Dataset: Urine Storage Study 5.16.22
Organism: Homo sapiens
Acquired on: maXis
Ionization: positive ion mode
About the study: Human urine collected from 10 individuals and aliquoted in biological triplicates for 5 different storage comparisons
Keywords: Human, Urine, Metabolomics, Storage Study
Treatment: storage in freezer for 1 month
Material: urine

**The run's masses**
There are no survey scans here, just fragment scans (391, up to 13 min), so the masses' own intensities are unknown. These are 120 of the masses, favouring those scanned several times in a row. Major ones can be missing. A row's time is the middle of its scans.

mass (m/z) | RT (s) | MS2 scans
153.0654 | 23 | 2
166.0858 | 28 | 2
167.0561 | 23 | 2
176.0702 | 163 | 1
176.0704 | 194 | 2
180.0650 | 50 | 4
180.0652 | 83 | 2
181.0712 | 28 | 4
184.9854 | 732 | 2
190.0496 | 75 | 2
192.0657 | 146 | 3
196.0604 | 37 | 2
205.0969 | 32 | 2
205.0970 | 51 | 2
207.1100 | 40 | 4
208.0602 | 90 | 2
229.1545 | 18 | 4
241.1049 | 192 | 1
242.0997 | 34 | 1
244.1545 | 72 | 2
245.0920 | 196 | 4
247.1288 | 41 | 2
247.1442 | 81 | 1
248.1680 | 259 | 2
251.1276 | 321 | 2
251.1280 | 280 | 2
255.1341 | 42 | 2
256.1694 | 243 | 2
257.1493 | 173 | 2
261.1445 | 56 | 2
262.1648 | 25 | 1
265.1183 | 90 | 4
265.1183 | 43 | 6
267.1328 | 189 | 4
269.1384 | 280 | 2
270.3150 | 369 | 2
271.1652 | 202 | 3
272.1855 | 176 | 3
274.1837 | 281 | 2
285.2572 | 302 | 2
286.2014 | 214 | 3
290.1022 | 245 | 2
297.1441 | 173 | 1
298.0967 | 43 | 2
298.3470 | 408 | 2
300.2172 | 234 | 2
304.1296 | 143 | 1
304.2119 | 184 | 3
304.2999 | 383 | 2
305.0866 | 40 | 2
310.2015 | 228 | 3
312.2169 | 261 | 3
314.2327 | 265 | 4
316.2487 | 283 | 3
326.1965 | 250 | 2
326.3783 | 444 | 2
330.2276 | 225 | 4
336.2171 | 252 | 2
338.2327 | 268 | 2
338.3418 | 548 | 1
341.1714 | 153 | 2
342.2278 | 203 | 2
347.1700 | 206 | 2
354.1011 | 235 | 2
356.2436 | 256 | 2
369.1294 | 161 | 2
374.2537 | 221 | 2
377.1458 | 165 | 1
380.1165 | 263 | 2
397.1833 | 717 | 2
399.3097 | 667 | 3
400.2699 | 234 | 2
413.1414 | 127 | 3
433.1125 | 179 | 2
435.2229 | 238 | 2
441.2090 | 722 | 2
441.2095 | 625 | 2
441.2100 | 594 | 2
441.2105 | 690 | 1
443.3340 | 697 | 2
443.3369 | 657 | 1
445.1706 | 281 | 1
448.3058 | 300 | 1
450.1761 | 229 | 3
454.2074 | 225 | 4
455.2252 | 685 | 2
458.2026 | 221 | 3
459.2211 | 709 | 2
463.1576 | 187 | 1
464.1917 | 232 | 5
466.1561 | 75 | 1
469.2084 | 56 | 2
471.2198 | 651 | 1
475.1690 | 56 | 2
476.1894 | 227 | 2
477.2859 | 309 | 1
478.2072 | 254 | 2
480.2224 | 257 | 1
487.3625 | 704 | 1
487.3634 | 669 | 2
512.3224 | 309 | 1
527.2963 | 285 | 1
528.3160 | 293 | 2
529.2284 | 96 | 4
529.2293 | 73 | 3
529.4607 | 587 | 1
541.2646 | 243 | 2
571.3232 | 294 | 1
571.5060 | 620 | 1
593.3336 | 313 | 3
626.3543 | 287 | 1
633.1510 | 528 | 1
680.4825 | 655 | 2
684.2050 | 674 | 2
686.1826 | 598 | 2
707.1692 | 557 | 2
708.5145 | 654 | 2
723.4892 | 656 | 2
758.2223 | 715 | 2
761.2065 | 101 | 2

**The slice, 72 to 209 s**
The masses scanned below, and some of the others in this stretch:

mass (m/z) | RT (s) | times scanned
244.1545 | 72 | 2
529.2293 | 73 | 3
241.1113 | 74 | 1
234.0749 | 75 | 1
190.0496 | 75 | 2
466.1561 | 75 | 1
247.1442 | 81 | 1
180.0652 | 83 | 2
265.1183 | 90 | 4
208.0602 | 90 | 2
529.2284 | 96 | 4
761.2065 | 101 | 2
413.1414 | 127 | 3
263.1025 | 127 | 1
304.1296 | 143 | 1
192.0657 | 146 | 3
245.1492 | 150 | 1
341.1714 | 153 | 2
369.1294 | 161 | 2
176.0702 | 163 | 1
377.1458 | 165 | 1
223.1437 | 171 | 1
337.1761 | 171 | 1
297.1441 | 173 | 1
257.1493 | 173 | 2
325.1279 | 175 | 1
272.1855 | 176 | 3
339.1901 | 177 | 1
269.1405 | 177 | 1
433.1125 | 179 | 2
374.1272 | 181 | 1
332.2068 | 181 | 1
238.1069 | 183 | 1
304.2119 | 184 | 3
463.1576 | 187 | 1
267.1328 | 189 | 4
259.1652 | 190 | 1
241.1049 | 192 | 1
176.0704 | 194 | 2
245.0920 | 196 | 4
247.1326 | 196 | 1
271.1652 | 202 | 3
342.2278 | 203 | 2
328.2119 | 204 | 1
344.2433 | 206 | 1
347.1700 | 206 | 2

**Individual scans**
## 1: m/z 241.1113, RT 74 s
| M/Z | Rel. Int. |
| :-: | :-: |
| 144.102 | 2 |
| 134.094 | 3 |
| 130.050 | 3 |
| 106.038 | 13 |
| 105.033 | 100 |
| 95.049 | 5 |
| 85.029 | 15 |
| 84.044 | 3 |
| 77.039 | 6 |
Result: Low-mass fragments fit 77.039 C6H5+. Formula: undetermined. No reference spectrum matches.

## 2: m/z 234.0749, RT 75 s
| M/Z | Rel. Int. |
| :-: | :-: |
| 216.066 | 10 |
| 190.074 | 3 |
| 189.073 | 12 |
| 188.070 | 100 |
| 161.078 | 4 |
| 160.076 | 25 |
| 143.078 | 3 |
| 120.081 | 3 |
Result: Likely formula C12H11NO4 ([M+H]+, ion C12H12NO4+). This scan alone may not settle the call.
Structure candidates for C12H11NO4 [M+H]+, most likely first:
Cc1c(CC(=O)O)c(=O)oc2cc(N)ccc12 (0.09)
2-(2-hydroxy-1-methyl-4-oxoquinolin-3-yl)acetic acid, Cn1c(O)c(CC(=O)O)c(=O)c2ccccc21 (0.03)
none of these (0.88)
Peaks:
188.070 = C11H10NO2+ (loss of CH2O2)

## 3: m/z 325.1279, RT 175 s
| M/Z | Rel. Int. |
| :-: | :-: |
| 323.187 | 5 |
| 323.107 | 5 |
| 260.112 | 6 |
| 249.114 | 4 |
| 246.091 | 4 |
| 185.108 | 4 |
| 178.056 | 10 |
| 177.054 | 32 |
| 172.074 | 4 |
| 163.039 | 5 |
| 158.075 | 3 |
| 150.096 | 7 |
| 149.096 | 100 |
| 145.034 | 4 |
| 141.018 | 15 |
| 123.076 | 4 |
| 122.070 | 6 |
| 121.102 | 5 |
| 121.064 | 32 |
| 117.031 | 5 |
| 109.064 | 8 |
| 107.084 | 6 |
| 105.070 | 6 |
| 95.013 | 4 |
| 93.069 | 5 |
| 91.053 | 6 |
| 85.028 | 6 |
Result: Neutral losses: C6H8O6 to 149.096. Low-mass fragments fit 149.096 C10H13O+, 141.018 C6H5O4+, 105.070 C8H9+, 91.053 C7H7+, 85.028 C4H5O2+. Formula: undetermined. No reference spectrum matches.

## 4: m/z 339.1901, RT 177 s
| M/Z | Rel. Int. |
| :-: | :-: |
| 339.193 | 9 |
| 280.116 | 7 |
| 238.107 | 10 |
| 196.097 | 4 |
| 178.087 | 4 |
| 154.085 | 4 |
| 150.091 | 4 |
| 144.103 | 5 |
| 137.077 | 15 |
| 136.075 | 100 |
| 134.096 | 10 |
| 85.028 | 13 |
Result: Low-mass fragments fit 134.096 C9H12N+, 85.028 C4H5O2+. Tentative formulas, best first: C17H27N2O5+, score 0.21. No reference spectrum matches.

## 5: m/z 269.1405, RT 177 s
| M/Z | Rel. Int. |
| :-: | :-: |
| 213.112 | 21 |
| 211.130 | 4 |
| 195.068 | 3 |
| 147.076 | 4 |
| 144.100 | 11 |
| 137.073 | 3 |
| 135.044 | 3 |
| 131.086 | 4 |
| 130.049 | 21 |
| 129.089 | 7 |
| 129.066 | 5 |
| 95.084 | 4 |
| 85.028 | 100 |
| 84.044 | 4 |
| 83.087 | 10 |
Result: Formula: undetermined. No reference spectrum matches.

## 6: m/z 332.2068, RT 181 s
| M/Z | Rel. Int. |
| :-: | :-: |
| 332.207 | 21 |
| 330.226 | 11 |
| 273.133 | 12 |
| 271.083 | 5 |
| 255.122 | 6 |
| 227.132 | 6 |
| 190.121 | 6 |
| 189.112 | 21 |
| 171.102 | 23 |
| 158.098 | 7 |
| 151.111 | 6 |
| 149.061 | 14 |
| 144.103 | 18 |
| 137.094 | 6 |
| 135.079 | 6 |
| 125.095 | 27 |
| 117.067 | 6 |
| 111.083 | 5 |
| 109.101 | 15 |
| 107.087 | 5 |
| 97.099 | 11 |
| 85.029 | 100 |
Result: Composition C16H30NO6+; not identified further. This scan alone may not settle the call.
Peaks:
85.029 = C4H5O2+
109.101 = C8H13+
125.095 = C8H13O+
135.079 = C9H11O+
151.111 = C10H15O+ (loss of C6H15NO5)
189.112 = C9H17O4+ (loss of C7H13NO2)
255.122 = C13H19O5+
273.133 = C13H21O6+ (loss of C3H9N)
332.207 = C16H30NO6+ precursor

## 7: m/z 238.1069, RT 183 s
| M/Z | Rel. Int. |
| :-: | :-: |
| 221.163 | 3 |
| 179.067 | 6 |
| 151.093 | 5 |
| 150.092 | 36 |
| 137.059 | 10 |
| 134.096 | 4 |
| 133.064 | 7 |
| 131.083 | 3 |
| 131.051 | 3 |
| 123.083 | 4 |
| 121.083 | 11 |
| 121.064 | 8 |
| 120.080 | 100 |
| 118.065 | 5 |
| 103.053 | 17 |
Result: [M+H]+ of C12H15NO4, probably N-lactoyl-phenylalanine, CC(O)C(=O)NC(Cc1ccccc1)C(=O)O. Class: Carboxylic acids and derivatives.
Structure candidates for C12H15NO4 [M+H]+, most likely first:
N-lactoyl-phenylalanine, CC(O)C(=O)NC(Cc1ccccc1)C(=O)O (0.87)
none of these (0.13)
Peaks:
118.065 = C8H8N+ (loss of C4H8O4)
120.080 = C8H10N+ phenylalanine immonium
121.064 = C8H9O+ (loss of C4H7NO3)
133.064 = C9H9O+ (loss of C3H7NO3)
137.059 = C8H9O2+ (loss of C4H7NO2)
150.092 = C9H12NO+ (loss of C3H4O3)

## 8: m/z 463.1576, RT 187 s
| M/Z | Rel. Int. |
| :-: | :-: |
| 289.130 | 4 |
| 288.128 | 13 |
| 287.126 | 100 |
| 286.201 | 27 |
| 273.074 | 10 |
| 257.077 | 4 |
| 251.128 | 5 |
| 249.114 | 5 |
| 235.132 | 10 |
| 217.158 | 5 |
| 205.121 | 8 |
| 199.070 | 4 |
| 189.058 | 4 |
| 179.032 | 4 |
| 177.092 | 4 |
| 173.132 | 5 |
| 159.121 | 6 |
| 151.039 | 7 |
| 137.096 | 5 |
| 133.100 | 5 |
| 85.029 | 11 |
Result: Likely formula C21H28O10 ([M+Na]+, ion C21H28NaO10+).
Peaks:
85.029 = C4H5O2+
133.100 = C10H13+
137.096 = C9H13O+
151.039 = C8H7O3+
173.132 = C13H17+
179.032 = C9H7O4+
205.121 = C13H17O2+
217.158 = C15H21O+
235.132 = C14H19O3+
251.128 = C14H19O4+
257.077 = C13H14NaO4+
273.074 = C15H13O5+

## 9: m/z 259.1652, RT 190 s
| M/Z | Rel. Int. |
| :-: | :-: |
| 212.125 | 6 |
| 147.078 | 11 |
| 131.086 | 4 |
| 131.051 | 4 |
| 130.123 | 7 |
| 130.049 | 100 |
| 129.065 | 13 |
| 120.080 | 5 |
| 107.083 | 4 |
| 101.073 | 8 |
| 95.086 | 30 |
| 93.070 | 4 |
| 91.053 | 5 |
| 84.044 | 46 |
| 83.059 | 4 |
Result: Tentatively 4-methylhexanoylglutamine, CCC(C)CCC(=O)NC(CCC(N)=O)C(=O)O or a related isomer (C12H22N2O4, [M+H]+). Class: Carboxylic acids and derivatives.
Peaks:
83.059 = C4H7N2+ (loss of C8H16O4)
84.044 = C4H6NO+ (loss of C8H17NO3)
95.086 = C7H11+ (loss of C5H12N2O4)
120.080 = C8H10N+
129.065 = C5H9N2O2+ (loss of C7H14O2)
130.049 = C5H8NO3+ (loss of C7H15NO)
130.123 = C7H16NO+ (loss of C5H7NO3)

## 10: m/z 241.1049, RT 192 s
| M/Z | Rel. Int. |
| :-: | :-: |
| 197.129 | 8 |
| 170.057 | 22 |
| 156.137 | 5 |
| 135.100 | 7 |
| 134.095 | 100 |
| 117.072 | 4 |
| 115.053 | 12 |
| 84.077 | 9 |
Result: Low-mass fragments fit 134.095 C9H12N+, 115.053 C9H7+. Formula: undetermined. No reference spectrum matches.

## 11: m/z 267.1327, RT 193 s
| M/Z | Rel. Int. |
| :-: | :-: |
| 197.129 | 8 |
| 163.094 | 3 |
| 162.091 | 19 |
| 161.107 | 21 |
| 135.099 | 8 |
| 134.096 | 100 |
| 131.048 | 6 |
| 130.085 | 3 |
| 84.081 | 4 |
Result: Low-mass fragments fit 134.096 C9H12N+. Tentative formulas, best first: C13H19N2O4+, score 0.46. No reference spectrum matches.

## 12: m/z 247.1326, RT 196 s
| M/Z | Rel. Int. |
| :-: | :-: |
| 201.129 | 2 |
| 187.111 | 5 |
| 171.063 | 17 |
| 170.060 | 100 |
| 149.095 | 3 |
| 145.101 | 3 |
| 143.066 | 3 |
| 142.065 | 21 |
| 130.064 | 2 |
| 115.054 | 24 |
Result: Best ion formula, uncertain: C15H19O3+. This spectrum alone may not be enough to confirm it. Much of the strong signal is not assigned to this ion.

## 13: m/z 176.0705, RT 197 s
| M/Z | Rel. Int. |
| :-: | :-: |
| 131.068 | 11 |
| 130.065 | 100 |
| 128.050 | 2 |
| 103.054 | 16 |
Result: [M+H]+ of C10H9NO2, probably Indole-3-acetic acid, O=C(O)Cc1c[nH]c2ccccc12. Class: Indoles and derivatives.
Structure candidates for C10H9NO2 [M+H]+, most likely first:
Indole-3-acetic acid, O=C(O)Cc1c[nH]c2ccccc12 (0.71)
none of these (0.29)
Peaks:
103.054 = C8H7+ (loss of C2H3NO2)
130.065 = C9H8N+ indolylmethyl (quinolinium)

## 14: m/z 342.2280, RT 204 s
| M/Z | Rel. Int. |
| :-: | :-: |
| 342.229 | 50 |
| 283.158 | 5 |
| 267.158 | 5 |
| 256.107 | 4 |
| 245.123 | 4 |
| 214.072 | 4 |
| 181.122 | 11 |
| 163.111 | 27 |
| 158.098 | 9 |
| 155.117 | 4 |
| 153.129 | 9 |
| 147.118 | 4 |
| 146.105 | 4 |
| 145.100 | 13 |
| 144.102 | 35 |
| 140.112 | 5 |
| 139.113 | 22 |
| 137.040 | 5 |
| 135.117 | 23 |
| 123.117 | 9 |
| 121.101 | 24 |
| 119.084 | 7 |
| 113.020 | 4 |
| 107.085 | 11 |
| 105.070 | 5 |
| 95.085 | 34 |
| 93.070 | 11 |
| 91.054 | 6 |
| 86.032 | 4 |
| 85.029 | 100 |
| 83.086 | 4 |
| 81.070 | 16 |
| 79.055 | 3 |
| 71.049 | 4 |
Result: Lipid: CAR 11:2;O (C18H31NO5, [M+H]+). The places of the oxygens and of any double bond are not determined.
Peaks:
71.049 = C4H7O+
81.070 = C6H9+
85.029 = C4H5O2+
91.054 = C7H7+
93.070 = C7H9+
95.085 = C7H11+
105.070 = C8H9+
107.085 = C8H11+
119.084 = C9H11+
121.101 = C9H13+
123.117 = C9H15+
135.117 = C10H15+
144.102 = C7H14NO2+ (loss of C11H18O3)
145.100 = C11H13+
163.111 = C11H15O+ (loss of C7H17NO4)
181.122 = C11H17O2+ (loss of C7H15NO3)
267.158 = C15H23O4+ (loss of C3H9NO)
342.229 = C18H32NO5+ precursor

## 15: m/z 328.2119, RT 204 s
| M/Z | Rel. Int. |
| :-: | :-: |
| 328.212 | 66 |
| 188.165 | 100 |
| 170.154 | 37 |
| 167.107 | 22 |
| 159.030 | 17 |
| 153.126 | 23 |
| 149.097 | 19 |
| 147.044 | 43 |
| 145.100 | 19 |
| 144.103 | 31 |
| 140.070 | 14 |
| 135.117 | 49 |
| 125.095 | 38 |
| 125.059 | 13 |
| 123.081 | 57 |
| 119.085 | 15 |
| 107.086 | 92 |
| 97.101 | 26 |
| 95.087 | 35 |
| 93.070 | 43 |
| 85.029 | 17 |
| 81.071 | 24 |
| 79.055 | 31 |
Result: Composition C17H30NO5+; not identified further. This scan alone may not settle the call.
Peaks:
79.055 = C6H7+
93.070 = C7H9+
97.101 = C7H13+
107.086 = C8H11+
119.085 = C9H11+
125.059 = C7H9O2+
125.095 = C8H13O+
135.117 = C10H15+ (loss of C7H15NO5)
140.070 = C7H10NO2+ (loss of C10H20O3)
145.100 = C11H13+
147.044 = C9H7O2+
149.097 = C10H13O+ (loss of C7H17NO4)
167.107 = C10H15O2+ (loss of C7H15NO3)
170.154 = C10H20NO+ (loss of C7H10O4)
328.212 = C17H30NO5+ precursor

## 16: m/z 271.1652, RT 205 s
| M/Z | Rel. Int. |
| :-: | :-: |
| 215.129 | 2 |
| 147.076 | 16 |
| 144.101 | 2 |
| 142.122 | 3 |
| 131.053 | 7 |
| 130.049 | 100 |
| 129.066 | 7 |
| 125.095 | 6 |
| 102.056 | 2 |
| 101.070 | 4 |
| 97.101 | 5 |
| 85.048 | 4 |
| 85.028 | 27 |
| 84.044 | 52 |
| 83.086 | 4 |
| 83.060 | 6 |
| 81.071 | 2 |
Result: Likely formula C13H22N2O4 ([M+H]+, ion C13H23N2O4+). Class: Carboxylic acids and derivatives.
Peaks:
83.060 = C4H7N2+ (loss of C9H16O4)
83.086 = C6H11+ (loss of C7H12N2O4)
84.044 = C4H6NO+ (loss of C9H17NO3)
85.028 = C4H5O2+ (loss of C9H18N2O2)
97.101 = C7H13+ (loss of C6H10N2O4)
101.070 = C4H9N2O+ (loss of C9H14O3)
125.095 = C8H13O+ (loss of C5H10N2O3)
129.066 = C5H9N2O2+ (loss of C8H14O2)
130.049 = C5H8NO3+ (loss of C8H15NO)
147.076 = C5H11N2O3+ (loss of C8H12O)

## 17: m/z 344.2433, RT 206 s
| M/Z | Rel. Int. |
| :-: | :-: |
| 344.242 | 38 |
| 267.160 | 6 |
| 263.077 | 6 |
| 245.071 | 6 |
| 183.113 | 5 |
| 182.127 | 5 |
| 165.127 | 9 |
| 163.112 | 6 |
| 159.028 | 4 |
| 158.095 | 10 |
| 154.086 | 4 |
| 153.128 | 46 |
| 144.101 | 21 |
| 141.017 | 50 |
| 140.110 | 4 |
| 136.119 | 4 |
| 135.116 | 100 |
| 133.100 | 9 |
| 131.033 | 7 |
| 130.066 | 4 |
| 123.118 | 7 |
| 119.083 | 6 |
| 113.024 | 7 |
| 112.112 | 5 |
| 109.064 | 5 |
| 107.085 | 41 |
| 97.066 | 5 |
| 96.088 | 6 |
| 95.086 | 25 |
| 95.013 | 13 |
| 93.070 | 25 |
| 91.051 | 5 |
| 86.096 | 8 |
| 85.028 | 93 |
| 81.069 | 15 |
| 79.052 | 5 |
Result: [M+H]+ of CAR 11:1;O, C18H33NO5 (rule-based lipid annotation). Only the carbons, unsaturation and extra oxygens of the chain are known.
Peaks:
81.069 = C6H9+
85.028 = C4H5O2+
86.096 = C5H12N+
93.070 = C7H9+
95.013 = C5H3O2+
95.086 = C7H11+
107.085 = C8H11+
109.064 = C7H9O+
112.112 = C7H14N+
130.066 = C9H8N+
131.033 = C5H7O4+
133.100 = C10H13+
135.116 = C10H15+
141.017 = C6H5O4+
144.101 = C7H14NO2+
153.128 = C10H17O+ (loss of C8H17NO4)
154.086 = C8H12NO2+ (loss of C10H22O3)
158.095 = C11H12N+
159.028 = C6H7O5+ (loss of C12H27N)
163.112 = C11H15O+
165.127 = C11H17O+ (loss of C7H17NO4)
267.160 = C15H23O4+
344.242 = C18H34NO5+ precursor

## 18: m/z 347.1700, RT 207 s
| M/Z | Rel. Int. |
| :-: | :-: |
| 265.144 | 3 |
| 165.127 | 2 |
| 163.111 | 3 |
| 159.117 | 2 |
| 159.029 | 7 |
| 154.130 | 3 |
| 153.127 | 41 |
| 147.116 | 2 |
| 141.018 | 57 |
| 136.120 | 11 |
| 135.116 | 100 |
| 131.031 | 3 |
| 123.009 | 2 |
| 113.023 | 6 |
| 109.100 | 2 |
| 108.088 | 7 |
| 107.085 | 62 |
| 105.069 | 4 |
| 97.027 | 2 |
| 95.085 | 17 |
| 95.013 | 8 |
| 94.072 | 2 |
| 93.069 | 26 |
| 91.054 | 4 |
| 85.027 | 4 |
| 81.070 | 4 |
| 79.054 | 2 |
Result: Likely formula C16H26O8 ([M+H]+, ion C16H27O8+).
Peaks:
93.069 = C7H9+
95.013 = C5H3O2+
95.085 = C7H11+
107.085 = C8H11+
113.023 = C5H5O3+
135.116 = C10H15+
141.018 = C6H5O4+
153.127 = C10H17O+ (loss of C6H10O7)
159.029 = C6H7O5+ (loss of C10H20O3)

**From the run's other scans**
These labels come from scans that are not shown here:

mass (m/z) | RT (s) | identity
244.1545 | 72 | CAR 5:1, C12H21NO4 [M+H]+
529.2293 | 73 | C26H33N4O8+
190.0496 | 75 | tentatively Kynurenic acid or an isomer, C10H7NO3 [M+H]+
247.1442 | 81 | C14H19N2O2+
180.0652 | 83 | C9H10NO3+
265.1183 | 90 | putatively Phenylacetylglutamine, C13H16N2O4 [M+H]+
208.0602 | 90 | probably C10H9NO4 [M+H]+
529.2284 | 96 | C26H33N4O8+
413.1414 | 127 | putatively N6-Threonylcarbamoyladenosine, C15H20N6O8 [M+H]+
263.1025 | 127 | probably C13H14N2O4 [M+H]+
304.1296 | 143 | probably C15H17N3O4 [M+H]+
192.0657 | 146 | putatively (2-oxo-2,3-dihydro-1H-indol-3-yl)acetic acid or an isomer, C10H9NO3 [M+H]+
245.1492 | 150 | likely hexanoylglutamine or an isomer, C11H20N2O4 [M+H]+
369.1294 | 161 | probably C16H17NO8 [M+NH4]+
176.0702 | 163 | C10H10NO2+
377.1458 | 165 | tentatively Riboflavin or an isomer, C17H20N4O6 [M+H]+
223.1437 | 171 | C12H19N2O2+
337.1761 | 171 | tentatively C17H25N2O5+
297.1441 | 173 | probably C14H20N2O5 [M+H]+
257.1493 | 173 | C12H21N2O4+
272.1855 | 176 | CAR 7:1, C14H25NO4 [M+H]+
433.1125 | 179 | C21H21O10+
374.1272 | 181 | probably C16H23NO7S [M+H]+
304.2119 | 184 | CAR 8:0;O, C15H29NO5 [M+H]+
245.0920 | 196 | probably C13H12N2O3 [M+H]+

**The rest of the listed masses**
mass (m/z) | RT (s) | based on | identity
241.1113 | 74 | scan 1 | unassigned
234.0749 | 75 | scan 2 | probably C12H11NO4 [M+H]+
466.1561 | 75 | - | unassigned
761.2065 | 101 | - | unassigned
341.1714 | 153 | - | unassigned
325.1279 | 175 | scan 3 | unassigned
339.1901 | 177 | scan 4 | unassigned
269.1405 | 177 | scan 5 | unassigned
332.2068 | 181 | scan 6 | probably C16H30NO6+
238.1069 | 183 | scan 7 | likely N-lactoyl-phenylalanine, C12H15NO4 [M+H]+
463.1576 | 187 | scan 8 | probably C21H28O10 [M+Na]+
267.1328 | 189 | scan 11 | unassigned
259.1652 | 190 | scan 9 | tentatively 4-methylhexanoylglutamine or an isomer, C12H22N2O4 [M+H]+
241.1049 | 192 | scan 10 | unassigned
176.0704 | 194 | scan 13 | likely Indole-3-acetic acid, C10H9NO2 [M+H]+
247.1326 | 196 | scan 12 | tentatively C15H19O3+ (the spectrum may be mixed)
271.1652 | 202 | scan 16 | probably C13H22N2O4 [M+H]+
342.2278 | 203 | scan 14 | CAR 11:2;O, C18H31NO5 [M+H]+
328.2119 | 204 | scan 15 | probably C17H30NO5+
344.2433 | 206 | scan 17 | CAR 11:1;O, C18H33NO5 [M+H]+
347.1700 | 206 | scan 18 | probably C16H26O8 [M+H]+